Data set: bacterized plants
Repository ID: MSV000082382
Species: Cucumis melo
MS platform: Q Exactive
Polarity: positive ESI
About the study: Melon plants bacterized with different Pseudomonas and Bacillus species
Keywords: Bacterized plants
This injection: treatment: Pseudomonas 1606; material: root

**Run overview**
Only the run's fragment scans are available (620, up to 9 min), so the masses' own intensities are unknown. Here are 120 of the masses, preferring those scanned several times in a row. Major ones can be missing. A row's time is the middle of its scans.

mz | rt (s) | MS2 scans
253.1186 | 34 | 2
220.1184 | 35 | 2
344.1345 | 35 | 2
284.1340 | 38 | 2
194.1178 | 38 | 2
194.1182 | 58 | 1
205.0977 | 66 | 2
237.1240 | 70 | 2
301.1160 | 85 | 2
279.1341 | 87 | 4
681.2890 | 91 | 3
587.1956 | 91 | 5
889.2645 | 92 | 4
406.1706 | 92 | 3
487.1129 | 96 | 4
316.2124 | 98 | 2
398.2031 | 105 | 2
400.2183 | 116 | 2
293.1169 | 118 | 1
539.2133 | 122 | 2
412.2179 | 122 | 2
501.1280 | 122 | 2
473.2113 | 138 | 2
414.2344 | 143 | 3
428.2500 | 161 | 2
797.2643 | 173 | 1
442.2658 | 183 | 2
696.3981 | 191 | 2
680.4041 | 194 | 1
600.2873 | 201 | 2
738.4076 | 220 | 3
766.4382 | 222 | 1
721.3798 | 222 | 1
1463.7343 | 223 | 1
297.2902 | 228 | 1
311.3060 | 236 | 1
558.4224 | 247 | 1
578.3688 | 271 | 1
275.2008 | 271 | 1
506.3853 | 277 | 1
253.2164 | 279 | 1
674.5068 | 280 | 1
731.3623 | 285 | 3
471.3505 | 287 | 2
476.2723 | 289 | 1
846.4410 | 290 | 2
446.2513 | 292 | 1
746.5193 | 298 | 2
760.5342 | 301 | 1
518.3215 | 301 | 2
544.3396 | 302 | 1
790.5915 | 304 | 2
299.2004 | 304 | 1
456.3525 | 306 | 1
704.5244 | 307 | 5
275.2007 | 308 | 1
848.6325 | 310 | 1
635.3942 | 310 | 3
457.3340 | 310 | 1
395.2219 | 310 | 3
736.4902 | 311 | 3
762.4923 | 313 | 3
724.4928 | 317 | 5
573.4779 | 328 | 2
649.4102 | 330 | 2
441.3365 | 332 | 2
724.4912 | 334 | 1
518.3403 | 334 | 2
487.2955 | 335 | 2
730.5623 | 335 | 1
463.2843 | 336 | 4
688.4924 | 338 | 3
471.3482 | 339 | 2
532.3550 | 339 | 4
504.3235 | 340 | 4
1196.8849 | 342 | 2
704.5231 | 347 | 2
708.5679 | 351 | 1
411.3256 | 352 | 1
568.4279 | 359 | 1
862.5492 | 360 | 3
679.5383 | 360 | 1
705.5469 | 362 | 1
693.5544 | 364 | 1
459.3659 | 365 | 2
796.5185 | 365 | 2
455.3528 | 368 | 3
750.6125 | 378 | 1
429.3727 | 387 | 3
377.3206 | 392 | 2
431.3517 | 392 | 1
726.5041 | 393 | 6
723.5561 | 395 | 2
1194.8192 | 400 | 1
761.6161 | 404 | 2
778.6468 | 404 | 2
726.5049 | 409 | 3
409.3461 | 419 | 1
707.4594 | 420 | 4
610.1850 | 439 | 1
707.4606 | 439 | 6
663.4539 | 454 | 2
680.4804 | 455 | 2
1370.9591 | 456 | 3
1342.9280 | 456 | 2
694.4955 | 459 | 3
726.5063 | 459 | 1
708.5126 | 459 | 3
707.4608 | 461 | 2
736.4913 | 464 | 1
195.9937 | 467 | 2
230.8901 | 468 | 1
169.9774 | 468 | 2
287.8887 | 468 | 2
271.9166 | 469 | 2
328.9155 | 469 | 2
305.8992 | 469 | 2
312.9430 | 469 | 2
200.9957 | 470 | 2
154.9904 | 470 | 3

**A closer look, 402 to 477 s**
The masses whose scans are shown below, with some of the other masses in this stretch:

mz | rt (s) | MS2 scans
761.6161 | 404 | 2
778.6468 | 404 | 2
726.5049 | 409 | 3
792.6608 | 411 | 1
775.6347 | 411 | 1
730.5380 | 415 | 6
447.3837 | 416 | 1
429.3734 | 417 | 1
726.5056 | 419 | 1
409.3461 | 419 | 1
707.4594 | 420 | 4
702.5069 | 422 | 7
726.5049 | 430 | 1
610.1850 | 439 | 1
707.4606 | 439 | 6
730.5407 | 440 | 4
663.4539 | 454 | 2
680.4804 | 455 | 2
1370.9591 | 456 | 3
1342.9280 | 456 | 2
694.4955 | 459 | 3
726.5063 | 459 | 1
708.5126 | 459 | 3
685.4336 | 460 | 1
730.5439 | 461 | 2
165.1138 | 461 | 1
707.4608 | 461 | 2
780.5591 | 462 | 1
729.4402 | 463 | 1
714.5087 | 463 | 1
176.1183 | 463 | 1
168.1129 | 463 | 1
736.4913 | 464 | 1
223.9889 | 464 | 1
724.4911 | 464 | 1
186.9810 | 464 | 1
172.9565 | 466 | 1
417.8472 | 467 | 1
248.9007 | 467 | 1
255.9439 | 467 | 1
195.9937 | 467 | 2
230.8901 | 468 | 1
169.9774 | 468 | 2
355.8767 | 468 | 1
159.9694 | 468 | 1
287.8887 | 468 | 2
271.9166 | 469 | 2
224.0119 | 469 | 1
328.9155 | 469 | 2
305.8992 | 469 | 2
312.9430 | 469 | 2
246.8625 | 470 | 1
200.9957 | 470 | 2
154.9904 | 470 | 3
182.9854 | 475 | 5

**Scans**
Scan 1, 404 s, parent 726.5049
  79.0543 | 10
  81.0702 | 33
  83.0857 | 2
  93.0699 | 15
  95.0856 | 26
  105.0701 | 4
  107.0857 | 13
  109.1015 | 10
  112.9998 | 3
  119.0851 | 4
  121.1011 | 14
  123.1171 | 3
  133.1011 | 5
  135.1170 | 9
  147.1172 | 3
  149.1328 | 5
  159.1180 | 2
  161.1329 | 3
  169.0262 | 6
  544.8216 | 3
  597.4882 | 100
[M+NH4]+ of C40H69O8P; a weak lead is CCC=CCC=CCC=CCCCCCCCC(=O)OC(COC(=O)CCCCCCCC=CCC=CCCCCC)COP(=O)(O)OC or something close to it. Estimated probability 0.66. Likely class: Glycerophospholipids.
Annotated peaks: 79.0543: C6H7+ | 81.0702: C6H9+ | 93.0699: C7H9+ | 95.0856: C7H11+ | 105.0701: C8H9+ | 107.0857: C8H11+ | 109.1015: C8H13+ | 121.1011: C9H13+ | 133.1011: C10H13+ | 135.1170: C10H15+ | 149.1328: C11H17+ | 169.0262: C4H10O5P+

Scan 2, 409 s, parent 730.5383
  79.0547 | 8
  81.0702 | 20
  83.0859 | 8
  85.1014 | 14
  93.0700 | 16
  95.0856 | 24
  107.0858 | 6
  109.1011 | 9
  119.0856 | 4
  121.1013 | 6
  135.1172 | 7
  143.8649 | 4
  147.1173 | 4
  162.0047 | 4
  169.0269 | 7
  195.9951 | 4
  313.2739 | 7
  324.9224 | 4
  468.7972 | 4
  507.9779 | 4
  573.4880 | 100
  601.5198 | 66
Ion C40H77NO8P+, likely [M+NH4]+ of C40H73O8P; structure open. Estimated probability 0.93. Likely class: Glycerophospholipids.
Annotated peaks: 79.0547: C6H7+ | 81.0702: C6H9+ | 83.0859: C6H11+ | 85.1014: C6H13+ | 93.0700: C7H9+ | 95.0856: C7H11+ | 107.0858: C8H11+ | 109.1011: C8H13+ | 121.1013: C9H13+ | 135.1172: C10H15+ | 169.0269: C4H10O5P+ | 313.2739: C19H37O3+ | 573.4880: C37H65O4+ | 601.5198: C39H69O4+
Ranked candidates for C40H73O8P [M+NH4]+: CCC=CCC=CCC=CCCCCCCCCCC(=O)OC(COC(=O)CCCCCCCCCCCCCCC)COP(=O)(O)OC: 0.10 | CCC=CCC=CCC=CCCCCCCCC(=O)OC(COC(=O)CCCCCCCCCCCCCCC)COP(=O)(O)OCCC (in silico): 0.05 | CCC=CCC=CCC=CCCCCCCCC(=O)OC(COC(=O)CCCCCCCCCCCCCCCCC)COP(=O)(O)OC: 0.04 | something else: 0.81

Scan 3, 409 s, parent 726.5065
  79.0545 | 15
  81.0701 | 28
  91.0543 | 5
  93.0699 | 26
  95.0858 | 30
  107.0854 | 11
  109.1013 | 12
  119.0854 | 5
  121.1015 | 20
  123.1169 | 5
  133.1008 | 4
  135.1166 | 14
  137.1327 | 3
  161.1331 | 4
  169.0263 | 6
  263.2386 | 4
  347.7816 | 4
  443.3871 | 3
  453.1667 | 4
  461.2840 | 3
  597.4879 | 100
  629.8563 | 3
[M+NH4]+ of C40H69O8P; a weak lead is CCC=CCC=CCC=CCCCCCCCC(=O)OC(COC(=O)CCCCCCCC=CCC=CCCCCC)COP(=O)(O)OC or something close to it. Estimated probability 0.65. Likely class: Glycerophospholipids.
Annotated peaks: 79.0545: C6H7+ | 81.0701: C6H9+ | 91.0543: C7H7+ | 93.0699: C7H9+ | 95.0858: C7H11+ | 107.0854: C8H11+ | 109.1013: C8H13+ | 119.0854: C9H11+ | 121.1015: C9H13+ | 123.1169: C9H15+ | 133.1008: C10H13+ | 135.1166: C10H15+ | 161.1331: C12H17+ | 169.0263: C4H10O5P+ | 263.2386: C18H31O+

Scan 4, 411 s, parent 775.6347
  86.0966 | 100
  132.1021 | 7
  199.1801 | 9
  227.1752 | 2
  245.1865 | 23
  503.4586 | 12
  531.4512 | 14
Ion C45H83N4O6+, likely [M+H]+ of C45H82N4O6; structure open. Estimated probability 0.72.
Annotated peaks: 86.0966: C5H12N+ | 132.1021: C6H14NO2+ | 199.1801: C11H23N2O+ | 245.1865: C12H25N2O3+ | 503.4586: C32H59N2O2+

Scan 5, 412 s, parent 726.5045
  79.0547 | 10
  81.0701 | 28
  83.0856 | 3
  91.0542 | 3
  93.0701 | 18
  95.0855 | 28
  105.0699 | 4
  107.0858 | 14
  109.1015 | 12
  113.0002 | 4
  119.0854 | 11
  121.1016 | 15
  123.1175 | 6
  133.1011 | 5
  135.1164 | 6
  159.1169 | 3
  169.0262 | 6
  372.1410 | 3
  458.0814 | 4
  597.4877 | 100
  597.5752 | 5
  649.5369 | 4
[M+NH4]+ of C40H69O8P; a weak lead is CCC=CCC=CCC=CCCCCCCCC(=O)OC(COC(=O)CCCCCCCC=CCC=CCCCCC)COP(=O)(O)OC or something close to it. Estimated probability 0.65. Likely class: Glycerophospholipids.
Annotated peaks: 79.0547: C6H7+ | 81.0701: C6H9+ | 93.0701: C7H9+ | 95.0855: C7H11+ | 105.0699: C8H9+ | 107.0858: C8H11+ | 109.1015: C8H13+ | 119.0854: C9H11+ | 121.1016: C9H13+ | 123.1175: C9H15+ | 133.1011: C10H13+ | 135.1164: C10H15+ | 169.0262: C4H10O5P+

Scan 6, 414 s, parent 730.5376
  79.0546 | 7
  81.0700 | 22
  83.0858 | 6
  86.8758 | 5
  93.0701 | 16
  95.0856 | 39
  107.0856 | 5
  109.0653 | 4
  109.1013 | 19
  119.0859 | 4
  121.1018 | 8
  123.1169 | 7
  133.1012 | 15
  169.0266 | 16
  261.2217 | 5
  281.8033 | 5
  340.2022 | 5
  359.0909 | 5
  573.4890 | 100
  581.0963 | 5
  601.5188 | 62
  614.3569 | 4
Tentative composition C40H77NO8P+. Estimated probability 0.55.
Annotated peaks: 79.0546: C6H7+ | 81.0700: C6H9+ | 83.0858: C6H11+ | 93.0701: C7H9+ | 95.0856: C7H11+ | 107.0856: C8H11+ | 109.0653: C7H9O+ | 109.1013: C8H13+ | 119.0859: C9H11+ | 121.1018: C9H13+ | 123.1169: C9H15+ | 133.1012: C10H13+ | 169.0266: C4H10O5P+ | 261.2217: C18H29O+ | 340.2022: C18H31NO3P+ | 573.4890: C37H65O4+ | 601.5188: C39H69O4+

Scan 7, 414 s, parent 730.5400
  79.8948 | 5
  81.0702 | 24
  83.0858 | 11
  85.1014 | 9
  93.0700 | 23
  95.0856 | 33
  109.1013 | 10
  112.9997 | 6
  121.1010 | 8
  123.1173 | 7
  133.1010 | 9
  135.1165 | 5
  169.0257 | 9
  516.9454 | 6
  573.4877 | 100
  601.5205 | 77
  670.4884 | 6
Tentative composition C40H77NO8P+. Estimated probability 0.55.
Annotated peaks: 81.0702: C6H9+ | 83.0858: C6H11+ | 85.1014: C6H13+ | 93.0700: C7H9+ | 95.0856: C7H11+ | 109.1013: C8H13+ | 112.9997: CH6O4P+ | 121.1010: C9H13+ | 123.1173: C9H15+ | 133.1010: C10H13+ | 135.1165: C10H15+ | 169.0257: C4H10O5P+ | 573.4877: C37H65O4+ | 601.5205: C39H69O4+

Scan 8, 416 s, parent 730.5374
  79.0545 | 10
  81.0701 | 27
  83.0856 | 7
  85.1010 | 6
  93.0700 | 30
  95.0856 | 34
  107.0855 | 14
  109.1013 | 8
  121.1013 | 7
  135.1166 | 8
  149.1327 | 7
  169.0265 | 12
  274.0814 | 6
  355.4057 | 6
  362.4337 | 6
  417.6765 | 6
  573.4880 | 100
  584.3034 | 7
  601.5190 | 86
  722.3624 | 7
Tentative composition C40H77NO8P+. Estimated probability 0.55.
Annotated peaks: 79.0545: C6H7+ | 81.0701: C6H9+ | 83.0856: C6H11+ | 85.1010: C6H13+ | 93.0700: C7H9+ | 95.0856: C7H11+ | 107.0855: C8H11+ | 109.1013: C8H13+ | 121.1013: C9H13+ | 135.1166: C10H15+ | 149.1327: C11H17+ | 169.0265: C4H10O5P+ | 573.4880: C37H65O4+ | 601.5190: C39H69O4+

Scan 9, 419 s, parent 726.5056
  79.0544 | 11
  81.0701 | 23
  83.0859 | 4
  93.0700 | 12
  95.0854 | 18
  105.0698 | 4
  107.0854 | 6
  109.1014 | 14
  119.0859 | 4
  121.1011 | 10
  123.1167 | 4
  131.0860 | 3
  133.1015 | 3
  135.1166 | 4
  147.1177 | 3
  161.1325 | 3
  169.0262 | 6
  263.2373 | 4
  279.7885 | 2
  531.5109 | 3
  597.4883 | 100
[M+NH4]+ of C40H69O8P; a weak lead is CCC=CCC=CCC=CCCCCCCCC(=O)OC(COC(=O)CCCCCCCC=CCC=CCCCCC)COP(=O)(O)OC or something close to it. Estimated probability 0.65. Likely class: Glycerophospholipids.
Annotated peaks: 79.0544: C6H7+ | 81.0701: C6H9+ | 93.0700: C7H9+ | 95.0854: C7H11+ | 107.0854: C8H11+ | 109.1014: C8H13+ | 121.1011: C9H13+ | 169.0262: C4H10O5P+

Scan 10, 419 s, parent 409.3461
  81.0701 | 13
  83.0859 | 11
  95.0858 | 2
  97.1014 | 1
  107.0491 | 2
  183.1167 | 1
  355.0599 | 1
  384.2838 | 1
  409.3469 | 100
[M+H]+ of C29H44O; a weak lead is CCC(C=CC(C)C1CCC2C3C(=O)C=C4C=CCCC4(C)C3CCC12C)C(C)C or something close to it. Estimated probability 0.52. Likely class: Steroids and steroid derivatives.
Annotated peaks: 81.0701: C6H9+ | 83.0859: C6H11+ | 95.0858: C7H11+ | 97.1014: C7H13+ | 107.0491: C7H7O+ | 183.1167: C14H15+ | 409.3469: C29H45O+ precursor
Ranked candidates for C29H44O [M+H]+: CCC(C=CC(C)C1CCC2C3C(=O)C=C4C=CCCC4(C)C3CCC12C)C(C)C: 0.43 | CCC(C=CC(C)C1CCC2C3CC(=O)C4=CC=CCC4(C)C3CCC12C)C(C)C: 0.16 | something else: 0.41

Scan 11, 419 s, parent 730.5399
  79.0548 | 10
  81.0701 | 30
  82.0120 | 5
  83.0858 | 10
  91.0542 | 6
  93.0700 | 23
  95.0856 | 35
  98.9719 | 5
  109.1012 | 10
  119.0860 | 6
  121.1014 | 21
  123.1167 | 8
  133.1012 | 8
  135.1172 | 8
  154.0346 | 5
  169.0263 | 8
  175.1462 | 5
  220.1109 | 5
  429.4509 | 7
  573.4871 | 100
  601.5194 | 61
Tentative composition C40H77NO8P+. Estimated probability 0.55.
Annotated peaks: 79.0548: C6H7+ | 81.0701: C6H9+ | 83.0858: C6H11+ | 91.0542: C7H7+ | 93.0700: C7H9+ | 95.0856: C7H11+ | 109.1012: C8H13+ | 119.0860: C9H11+ | 121.1014: C9H13+ | 123.1167: C9H15+ | 133.1012: C10H13+ | 135.1172: C10H15+ | 169.0263: C4H10O5P+ | 220.1109: C9H19NO3P+ | 573.4871: C37H65O4+ | 601.5194: C39H69O4+

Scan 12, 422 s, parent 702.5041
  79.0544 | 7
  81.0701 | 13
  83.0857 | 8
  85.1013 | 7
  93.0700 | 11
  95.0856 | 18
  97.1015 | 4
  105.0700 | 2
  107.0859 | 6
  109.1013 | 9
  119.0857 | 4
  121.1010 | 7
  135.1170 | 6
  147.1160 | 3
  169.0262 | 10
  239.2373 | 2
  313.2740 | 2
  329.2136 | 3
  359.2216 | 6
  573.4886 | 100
[M+NH4]+ of C38H69O8P; a weak lead is CCC=CCC=CCC=CCCCCCCCC(=O)OC(COC(=O)CCCCCCCCCCCCCCC)COP(=O)(O)OC or something close to it. Estimated probability 0.62. Likely class: Glycerophospholipids.
Annotated peaks: 79.0544: C6H7+ | 81.0701: C6H9+ | 83.0857: C6H11+ | 85.1013: C6H13+ | 93.0700: C7H9+ | 95.0856: C7H11+ | 97.1015: C7H13+ | 107.0859: C8H11+ | 109.1013: C8H13+ | 119.0857: C9H11+ | 121.1010: C9H13+ | 135.1170: C10H15+ | 169.0262: C4H10O5P+ | 573.4886: C37H65O4+

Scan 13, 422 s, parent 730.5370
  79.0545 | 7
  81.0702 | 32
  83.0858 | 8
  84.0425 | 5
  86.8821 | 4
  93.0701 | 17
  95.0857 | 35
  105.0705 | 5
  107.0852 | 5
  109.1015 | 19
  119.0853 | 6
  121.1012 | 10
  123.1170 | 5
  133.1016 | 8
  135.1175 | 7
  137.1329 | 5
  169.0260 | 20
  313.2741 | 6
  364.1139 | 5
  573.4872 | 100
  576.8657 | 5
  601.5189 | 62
Ion C40H77NO8P+, likely [M+NH4]+ of C40H73O8P; structure open. Estimated probability 0.93. Likely class: Glycerophospholipids.
Annotated peaks: 79.0545: C6H7+ | 81.0702: C6H9+ | 83.0858: C6H11+ | 93.0701: C7H9+ | 95.0857: C7H11+ | 105.0705: C8H9+ | 107.0852: C8H11+ | 109.1015: C8H13+ | 119.0853: C9H11+ | 121.1012: C9H13+ | 123.1170: C9H15+ | 133.1016: C10H13+ | 135.1175: C10H15+ | 137.1329: C10H17+ | 169.0260: C4H10O5P+ | 313.2741: C19H37O3+ | 573.4872: C37H65O4+ | 601.5189: C39H69O4+
Ranked candidates for C40H73O8P [M+NH4]+: CCC=CCC=CCC=CCCCCCCCCCC(=O)OC(COC(=O)CCCCCCCCCCCCCCC)COP(=O)(O)OC: 0.10 | CCC=CCC=CCC=CCCCCCCCC(=O)OC(COC(=O)CCCCCCCCCCCCCCC)COP(=O)(O)OCCC (in silico): 0.05 | CCC=CCC=CCC=CCCCCCCCC(=O)OC(COC(=O)CCCCCCCCCCCCCCCCC)COP(=O)(O)OC: 0.04 | something else: 0.81

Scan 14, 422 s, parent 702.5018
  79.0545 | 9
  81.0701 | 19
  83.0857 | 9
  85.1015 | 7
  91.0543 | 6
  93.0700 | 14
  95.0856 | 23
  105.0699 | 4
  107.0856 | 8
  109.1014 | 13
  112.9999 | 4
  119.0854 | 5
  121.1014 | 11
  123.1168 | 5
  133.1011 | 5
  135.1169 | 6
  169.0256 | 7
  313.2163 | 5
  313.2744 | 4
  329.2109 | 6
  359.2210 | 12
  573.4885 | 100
Ranked ion formulas (unconfirmed): C38H74NO6P2+ 0.11. By mass alone: 135.1169 C10H15+, 133.1011 C10H13+, 121.1014 C9H13+, 109.1014 C8H13+, 107.0856 C8H11+, 95.0856 C7H11+, 93.0700 C7H9+, 91.0543 C7H7+, 85.1015 C6H13+, 83.0857 C6H11+, 81.0701 C6H9+, 79.0545 C6H7+.

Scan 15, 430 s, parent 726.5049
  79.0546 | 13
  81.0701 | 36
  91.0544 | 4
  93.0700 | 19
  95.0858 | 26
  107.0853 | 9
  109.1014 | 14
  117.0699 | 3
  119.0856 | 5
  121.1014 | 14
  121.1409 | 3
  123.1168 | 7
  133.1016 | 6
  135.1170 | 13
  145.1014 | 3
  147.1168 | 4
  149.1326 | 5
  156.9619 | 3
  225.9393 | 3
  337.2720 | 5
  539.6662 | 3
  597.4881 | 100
[M+NH4]+ of C40H69O8P; a weak lead is CCC=CCC=CCC=CCCCCCCCC(=O)OC(COC(=O)CCCCCCCC=CCC=CCCCCC)COP(=O)(O)OC or something close to it. Estimated probability 0.65. Likely class: Glycerophospholipids.
Annotated peaks: 79.0546: C6H7+ | 81.0701: C6H9+ | 91.0544: C7H7+ | 93.0700: C7H9+ | 95.0858: C7H11+ | 107.0853: C8H11+ | 109.1014: C8H13+ | 119.0856: C9H11+ | 121.1014: C9H13+ | 123.1168: C9H15+ | 133.1016: C10H13+ | 135.1170: C10H15+ | 147.1168: C11H15+ | 149.1326: C11H17+

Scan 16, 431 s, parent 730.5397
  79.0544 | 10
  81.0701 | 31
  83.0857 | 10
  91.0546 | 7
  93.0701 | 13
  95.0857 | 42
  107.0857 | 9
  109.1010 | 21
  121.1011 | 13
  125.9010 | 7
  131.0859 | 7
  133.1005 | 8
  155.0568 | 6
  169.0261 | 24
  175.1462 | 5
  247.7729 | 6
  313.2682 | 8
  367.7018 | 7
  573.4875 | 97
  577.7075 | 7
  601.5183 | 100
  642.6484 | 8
Tentative composition C40H77NO8P+. Estimated probability 0.55.
Annotated peaks: 79.0544: C6H7+ | 81.0701: C6H9+ | 83.0857: C6H11+ | 91.0546: C7H7+ | 93.0701: C7H9+ | 95.0857: C7H11+ | 107.0857: C8H11+ | 109.1010: C8H13+ | 121.1011: C9H13+ | 131.0859: C10H11+ | 133.1005: C10H13+ | 169.0261: C4H10O5P+ | 573.4875: C37H65O4+ | 601.5183: C39H69O4+

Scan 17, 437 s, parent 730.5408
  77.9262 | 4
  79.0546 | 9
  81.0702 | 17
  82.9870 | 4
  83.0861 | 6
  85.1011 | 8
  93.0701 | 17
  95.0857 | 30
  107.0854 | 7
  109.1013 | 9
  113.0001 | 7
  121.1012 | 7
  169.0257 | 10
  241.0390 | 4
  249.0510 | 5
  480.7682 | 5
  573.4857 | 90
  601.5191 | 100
Tentative composition C40H77NO8P+. Estimated probability 0.55.
Annotated peaks: 79.0546: C6H7+ | 81.0702: C6H9+ | 83.0861: C6H11+ | 85.1011: C6H13+ | 93.0701: C7H9+ | 95.0857: C7H11+ | 107.0854: C8H11+ | 109.1013: C8H13+ | 113.0001: CH6O4P+ | 121.1012: C9H13+ | 169.0257: C4H10O5P+ | 573.4857: C37H65O4+ | 601.5191: C39H69O4+

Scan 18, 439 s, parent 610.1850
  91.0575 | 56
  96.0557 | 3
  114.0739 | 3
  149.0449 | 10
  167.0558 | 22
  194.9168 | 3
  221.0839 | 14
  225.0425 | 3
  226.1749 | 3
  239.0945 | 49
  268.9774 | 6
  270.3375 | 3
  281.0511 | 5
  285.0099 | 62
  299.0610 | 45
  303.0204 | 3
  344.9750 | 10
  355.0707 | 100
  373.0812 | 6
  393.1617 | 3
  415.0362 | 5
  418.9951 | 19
Reads as siloxane background ion. Estimated probability 0.95.

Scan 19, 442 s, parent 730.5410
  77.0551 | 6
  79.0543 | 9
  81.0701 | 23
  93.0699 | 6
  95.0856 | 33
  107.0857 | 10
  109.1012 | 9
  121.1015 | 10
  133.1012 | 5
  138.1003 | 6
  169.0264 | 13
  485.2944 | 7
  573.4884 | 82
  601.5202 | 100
Tentative composition C40H77NO8P+. Estimated probability 0.55.
Annotated peaks: 79.0543: C6H7+ | 81.0701: C6H9+ | 93.0699: C7H9+ | 95.0856: C7H11+ | 107.0857: C8H11+ | 109.1012: C8H13+ | 121.1015: C9H13+ | 133.1012: C10H13+ | 169.0264: C4H10O5P+ | 573.4884: C37H65O4+ | 601.5202: C39H69O4+

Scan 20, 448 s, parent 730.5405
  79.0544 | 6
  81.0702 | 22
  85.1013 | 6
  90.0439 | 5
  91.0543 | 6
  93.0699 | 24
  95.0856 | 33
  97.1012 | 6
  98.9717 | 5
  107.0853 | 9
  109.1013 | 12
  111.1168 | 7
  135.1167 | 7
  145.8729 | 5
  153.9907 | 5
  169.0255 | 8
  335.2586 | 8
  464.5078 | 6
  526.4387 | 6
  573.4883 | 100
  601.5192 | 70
Tentative composition C40H77NO8P+. Estimated probability 0.55.
Annotated peaks: 79.0544: C6H7+ | 81.0702: C6H9+ | 85.1013: C6H13+ | 91.0543: C7H7+ | 93.0699: C7H9+ | 95.0856: C7H11+ | 97.1012: C7H13+ | 107.0853: C8H11+ | 109.1013: C8H13+ | 111.1168: C8H15+ | 135.1167: C10H15+ | 153.9907: C2H5NO5P+ | 169.0255: C4H10O5P+ | 335.2586: C21H35O3+ | 526.4387: C31H61NO3P+ | 573.4883: C37H65O4+ | 601.5192: C39H69O4+

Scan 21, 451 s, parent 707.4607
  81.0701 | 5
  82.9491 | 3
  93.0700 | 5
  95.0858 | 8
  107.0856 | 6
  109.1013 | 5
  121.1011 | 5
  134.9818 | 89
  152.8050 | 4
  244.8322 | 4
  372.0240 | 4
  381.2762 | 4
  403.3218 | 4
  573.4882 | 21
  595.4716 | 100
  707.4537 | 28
Ion C38H69NaO8P+, likely [M+Na]+ of C38H69O8P; structure open. Estimated probability 0.92. Likely class: Glycerophospholipids.
Annotated peaks: 81.0701: C6H9+ | 93.0700: C7H9+ | 95.0858: C7H11+ | 107.0856: C8H11+ | 109.1013: C8H13+ | 121.1011: C9H13+ | 134.9818: CH5NaO4P+

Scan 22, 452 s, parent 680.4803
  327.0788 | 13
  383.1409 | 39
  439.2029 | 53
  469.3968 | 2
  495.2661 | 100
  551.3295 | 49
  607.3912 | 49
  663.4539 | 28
[M+NH4]+ of C42H63O4P, probably Tris(2,4-di-tert-butylphenyl)phosphate, CC(C)(C)c1ccc(OP(=O)(Oc2ccc(C(C)(C)C)cc2C(C)(C)C)Oc2ccc(C(C)(C)C)cc2C(C)(C)C)c(C(C)(C)C)c1. Estimated probability 0.84. Likely class: Organic phosphoric acids and derivatives.
Annotated peaks: 327.0788: C18H16O4P+ | 383.1409: C22H24O4P+ | 439.2029: C26H32O4P+ | 495.2661: C30H40O4P+ | 551.3295: C34H48O4P+ | 607.3912: C38H56O4P+ | 663.4539: C42H64O4P+
Ranked candidates for C42H63O4P [M+NH4]+: Tris(2,4-di-tert-butylphenyl)phosphate, CC(C)(C)c1ccc(OP(=O)(Oc2ccc(C(C)(C)C)cc2C(C)(C)C)Oc2ccc(C(C)(C)C)cc2C(C)(C)C)c(C(C)(C)C)c1: 0.84 | something else: 0.16

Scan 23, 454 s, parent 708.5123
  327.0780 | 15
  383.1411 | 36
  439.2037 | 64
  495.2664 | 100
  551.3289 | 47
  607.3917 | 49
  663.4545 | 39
Ranked ion formulas (unconfirmed): C44H71NO4P+ 0.10. Neutral losses: C2H7N to 663.4545.

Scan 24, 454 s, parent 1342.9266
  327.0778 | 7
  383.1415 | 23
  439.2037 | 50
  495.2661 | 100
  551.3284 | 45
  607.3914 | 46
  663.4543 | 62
Comes out with scan 22, and together they fit one molecule, C42H63O4P, as [M+NH4]+ there and [2M+NH4]+ here. Tentatively Tris(2,4-di-tert-butylphenyl)phosphate, CC(C)(C)c1ccc(OP(=O)(Oc2ccc(C(C)(C)C)cc2C(C)(C)C)Oc2ccc(C(C)(C)C)cc2C(C)(C)C)c(C(C)(C)C)c1 (C42H63O4P, [2M+NH4]+). Another ion of the same compound would help confirm this. Estimated probability 0.63.

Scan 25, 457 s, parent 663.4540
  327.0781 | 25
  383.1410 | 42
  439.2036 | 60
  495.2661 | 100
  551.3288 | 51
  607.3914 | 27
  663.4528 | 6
Elutes with scan 22, and together they fit one molecule, C42H63O4P, as [M+NH4]+ there and [M+H]+ here. Tris(2,4-di-tert-butylphenyl)phosphate, C42H63O4P, [M+H]+, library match (level 2). SMILES C(C)(C)(C)c1cc(C(C)(C)C)ccc1OP(=O)(Oc1ccc(C(C)(C)C)cc1C(C)(C)C)Oc1ccc(C(C)(C)C)cc1C(C)(C)C. Class: Organic phosphoric acids and derivatives.
Annotated peaks: 383.1410: C22H24O4P+ | 439.2036: C26H32O4P+ | 495.2661: C30H40O4P+ | 551.3288: C34H48O4P+ | 607.3914: C38H56O4P+ | 663.4528: C42H64O4P+ precursor

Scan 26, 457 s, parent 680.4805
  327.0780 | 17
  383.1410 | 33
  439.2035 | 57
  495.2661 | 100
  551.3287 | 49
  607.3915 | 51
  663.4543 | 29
[M+NH4]+ of C42H63O4P, probably Tris(2,4-di-tert-butylphenyl)phosphate, CC(C)(C)c1ccc(OP(=O)(Oc2ccc(C(C)(C)C)cc2C(C)(C)C)Oc2ccc(C(C)(C)C)cc2C(C)(C)C)c(C(C)(C)C)c1. Estimated probability 0.84. Likely class: Organic phosphoric acids and derivatives.
Annotated peaks: 327.0780: C18H16O4P+ | 383.1410: C22H24O4P+ | 439.2035: C26H32O4P+ | 495.2661: C30H40O4P+ | 551.3287: C34H48O4P+ | 607.3915: C38H56O4P+ | 663.4543: C42H64O4P+
Ranked candidates for C42H63O4P [M+NH4]+: Tris(2,4-di-tert-butylphenyl)phosphate, CC(C)(C)c1ccc(OP(=O)(Oc2ccc(C(C)(C)C)cc2C(C)(C)C)Oc2ccc(C(C)(C)C)cc2C(C)(C)C)c(C(C)(C)C)c1: 0.84 | something else: 0.16

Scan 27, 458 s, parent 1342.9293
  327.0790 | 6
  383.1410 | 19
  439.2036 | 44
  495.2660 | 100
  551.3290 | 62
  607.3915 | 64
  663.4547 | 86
Elutes with scan 22, and together they fit one molecule, C42H63O4P, as [M+NH4]+ there and [2M+NH4]+ here. So this ion is probably C84H130NO8P2+.

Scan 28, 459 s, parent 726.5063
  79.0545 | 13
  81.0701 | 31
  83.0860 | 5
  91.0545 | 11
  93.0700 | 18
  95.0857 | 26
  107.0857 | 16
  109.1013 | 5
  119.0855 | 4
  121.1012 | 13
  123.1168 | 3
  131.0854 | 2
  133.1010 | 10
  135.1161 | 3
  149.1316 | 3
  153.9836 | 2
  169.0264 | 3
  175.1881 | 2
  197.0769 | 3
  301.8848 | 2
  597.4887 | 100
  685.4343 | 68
Tentative composition C40H73NO8P+. A better scan would help confirm this. Estimated probability 0.73.
Annotated peaks: 79.0545: C6H7+ | 81.0701: C6H9+ | 83.0860: C6H11+ | 91.0545: C7H7+ | 93.0700: C7H9+ | 95.0857: C7H11+ | 107.0857: C8H11+ | 109.1013: C8H13+ | 119.0855: C9H11+ | 121.1012: C9H13+ | 133.1010: C10H13+

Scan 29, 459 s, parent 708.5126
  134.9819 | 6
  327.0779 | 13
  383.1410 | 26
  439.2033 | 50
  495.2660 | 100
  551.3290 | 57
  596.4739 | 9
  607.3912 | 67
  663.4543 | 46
Ranked ion formulas (unconfirmed): C44H71NO4P+ 0.10. Neutral losses: C2H7N to 663.4543.

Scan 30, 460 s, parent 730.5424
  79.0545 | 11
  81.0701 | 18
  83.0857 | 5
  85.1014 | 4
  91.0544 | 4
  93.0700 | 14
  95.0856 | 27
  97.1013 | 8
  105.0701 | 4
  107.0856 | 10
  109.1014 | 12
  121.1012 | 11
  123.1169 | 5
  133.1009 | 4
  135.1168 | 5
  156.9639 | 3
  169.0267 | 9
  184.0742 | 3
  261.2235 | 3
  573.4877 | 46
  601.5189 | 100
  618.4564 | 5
Tentative composition C40H77NO8P+. Estimated probability 0.55.
Annotated peaks: 79.0545: C6H7+ | 81.0701: C6H9+ | 83.0857: C6H11+ | 91.0544: C7H7+ | 93.0700: C7H9+ | 95.0856: C7H11+ | 97.1013: C7H13+ | 107.0856: C8H11+ | 109.1014: C8H13+ | 121.1012: C9H13+ | 123.1169: C9H15+ | 135.1168: C10H15+ | 169.0267: C4H10O5P+ | 573.4877: C37H65O4+ | 601.5189: C39H69O4+

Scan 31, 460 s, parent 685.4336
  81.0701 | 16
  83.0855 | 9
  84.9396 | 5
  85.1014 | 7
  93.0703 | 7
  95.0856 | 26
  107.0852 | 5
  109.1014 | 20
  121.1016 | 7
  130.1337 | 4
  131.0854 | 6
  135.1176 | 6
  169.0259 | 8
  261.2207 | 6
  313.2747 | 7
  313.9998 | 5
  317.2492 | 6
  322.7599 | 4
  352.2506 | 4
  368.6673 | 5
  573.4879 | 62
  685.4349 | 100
Tentative composition C42H63NaO4P+. Another ion of the same compound would help confirm this. Estimated probability 0.79.
Annotated peaks: 81.0701: C6H9+ | 83.0855: C6H11+ | 85.1014: C6H13+ | 93.0703: C7H9+ | 95.0856: C7H11+ | 107.0852: C8H11+ | 109.1014: C8H13+ | 121.1016: C9H13+ | 131.0854: C10H11+ | 135.1176: C10H15+ | 261.2207: C18H29O+ | 685.4349: C42H63NaO4P+ precursor

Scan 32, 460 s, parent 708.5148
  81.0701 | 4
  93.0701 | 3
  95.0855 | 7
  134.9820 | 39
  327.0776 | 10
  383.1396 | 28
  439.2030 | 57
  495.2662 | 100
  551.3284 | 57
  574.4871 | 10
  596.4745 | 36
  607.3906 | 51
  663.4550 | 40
Neutral losses: C2H7N to 663.4550. By mass alone: 95.0855 C7H11+.

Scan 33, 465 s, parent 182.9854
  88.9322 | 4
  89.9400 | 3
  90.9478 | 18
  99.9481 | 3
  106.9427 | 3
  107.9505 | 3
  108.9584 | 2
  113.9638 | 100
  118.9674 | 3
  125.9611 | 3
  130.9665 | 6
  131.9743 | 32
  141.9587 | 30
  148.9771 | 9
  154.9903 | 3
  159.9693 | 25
Reads as inorganic or metal-containing ion. Estimated probability 0.80.

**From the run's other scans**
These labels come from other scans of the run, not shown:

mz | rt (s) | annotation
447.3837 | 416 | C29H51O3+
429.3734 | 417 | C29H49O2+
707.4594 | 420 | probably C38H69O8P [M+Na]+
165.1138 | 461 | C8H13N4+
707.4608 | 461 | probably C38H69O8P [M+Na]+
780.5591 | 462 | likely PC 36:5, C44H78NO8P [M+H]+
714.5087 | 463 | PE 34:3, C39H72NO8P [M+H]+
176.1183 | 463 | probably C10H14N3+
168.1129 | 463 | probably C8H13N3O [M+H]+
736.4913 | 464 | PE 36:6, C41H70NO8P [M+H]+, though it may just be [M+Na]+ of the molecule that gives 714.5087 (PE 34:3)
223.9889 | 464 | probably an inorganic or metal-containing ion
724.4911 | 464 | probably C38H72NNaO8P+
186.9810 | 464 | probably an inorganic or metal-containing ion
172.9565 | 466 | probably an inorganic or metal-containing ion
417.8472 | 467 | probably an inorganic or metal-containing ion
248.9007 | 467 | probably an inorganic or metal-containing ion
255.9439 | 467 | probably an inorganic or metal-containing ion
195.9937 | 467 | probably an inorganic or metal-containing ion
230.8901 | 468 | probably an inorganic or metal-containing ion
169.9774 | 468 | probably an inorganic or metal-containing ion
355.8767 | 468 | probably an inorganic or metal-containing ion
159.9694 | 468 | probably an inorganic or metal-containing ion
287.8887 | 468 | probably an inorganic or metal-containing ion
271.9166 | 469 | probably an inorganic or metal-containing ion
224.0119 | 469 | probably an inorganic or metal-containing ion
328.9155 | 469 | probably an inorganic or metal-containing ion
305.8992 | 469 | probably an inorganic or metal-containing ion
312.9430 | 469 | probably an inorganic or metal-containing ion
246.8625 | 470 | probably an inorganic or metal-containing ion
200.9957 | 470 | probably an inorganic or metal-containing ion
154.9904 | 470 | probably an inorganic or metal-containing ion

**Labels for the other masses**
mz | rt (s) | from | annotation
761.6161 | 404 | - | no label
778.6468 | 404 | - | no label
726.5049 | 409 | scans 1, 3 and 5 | tentatively CCC=CCC=CCC=CCCCCCCCC(=O)OC(COC(=O)CCCCCCCC=CCC=CCCCCC)COP(=O)(O)OC or an isomer, C40H69O8P [M+NH4]+
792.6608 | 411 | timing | probably [M+NH4]+ of the molecule that gives 775.6347 (C45H82N4O6)
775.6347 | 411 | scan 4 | probably C45H82N4O6 [M+H]+
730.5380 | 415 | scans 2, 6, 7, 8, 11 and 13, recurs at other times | probably C40H73O8P [M+NH4]+ (perhaps background, or a peak's tail)
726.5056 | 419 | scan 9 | tentatively CCC=CCC=CCC=CCCCCCCCC(=O)OC(COC(=O)CCCCCCCC=CCC=CCCCCC)COP(=O)(O)OC or an isomer, C40H69O8P [M+NH4]+
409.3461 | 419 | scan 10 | tentatively CCC(C=CC(C)C1CCC2C3C(=O)C=C4C=CCCC4(C)C3CCC12C)C(C)C or an isomer, C29H44O [M+H]+
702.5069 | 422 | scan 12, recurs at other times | tentatively CCC=CCC=CCC=CCCCCCCCC(=O)OC(COC(=O)CCCCCCCCCCCCCCC)COP(=O)(O)OC or an isomer, C38H69O8P [M+NH4]+ (perhaps background, or a peak's tail)
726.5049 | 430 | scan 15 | tentatively CCC=CCC=CCC=CCCCCCCCC(=O)OC(COC(=O)CCCCCCCC=CCC=CCCCCC)COP(=O)(O)OC or an isomer, C40H69O8P [M+NH4]+
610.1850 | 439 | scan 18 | probably a siloxane background ion
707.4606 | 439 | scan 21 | probably C38H69O8P [M+Na]+
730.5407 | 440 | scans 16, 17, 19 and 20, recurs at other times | tentatively C40H77NO8P+ (perhaps background, or a peak's tail)
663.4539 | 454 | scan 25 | putatively Tris(2,4-di-tert-butylphenyl)phosphate, C42H63O4P [M+H]+, usually a lab contaminant
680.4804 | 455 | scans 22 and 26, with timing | probably [M+NH4]+ of the molecule that gives 663.4539 (putatively Tris(2,4-di-tert-butylphenyl)phosphate), usually a lab contaminant
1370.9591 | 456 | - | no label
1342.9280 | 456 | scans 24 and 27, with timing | probably [2M+NH4]+ of the molecule that gives 663.4539 (putatively Tris(2,4-di-tert-butylphenyl)phosphate), usually a lab contaminant
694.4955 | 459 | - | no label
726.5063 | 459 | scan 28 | tentatively C40H73NO8P+
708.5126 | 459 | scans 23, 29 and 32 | no label
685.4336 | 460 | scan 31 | tentatively C42H63NaO4P+
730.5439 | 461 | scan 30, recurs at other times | tentatively C40H77NO8P+ (perhaps background, or a peak's tail)
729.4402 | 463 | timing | probably [M+2Na-H]+ of the molecule that gives 707.4608 (C38H69O8P)
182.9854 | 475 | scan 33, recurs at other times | probably an inorganic or metal-containing ion (perhaps background, or a peak's tail)

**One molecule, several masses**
- At 411 s, 2 masses probably come from one molecule, C45H82N4O6: 775.6347 [M+H]+ and 792.6608 [M+NH4]+.
- At 454 s, 3 masses probably come from one molecule, putatively Tris(2,4-di-tert-butylphenyl)phosphate (C42H63O4P), usually a lab contaminant: 663.4539 [M+H]+, 680.4804 [M+NH4]+ and 1342.9280 [2M+NH4]+.
- At 461 s, 2 masses probably come from one molecule, C38H69O8P: 707.4608 [M+Na]+ and 729.4402 [M+2Na-H]+.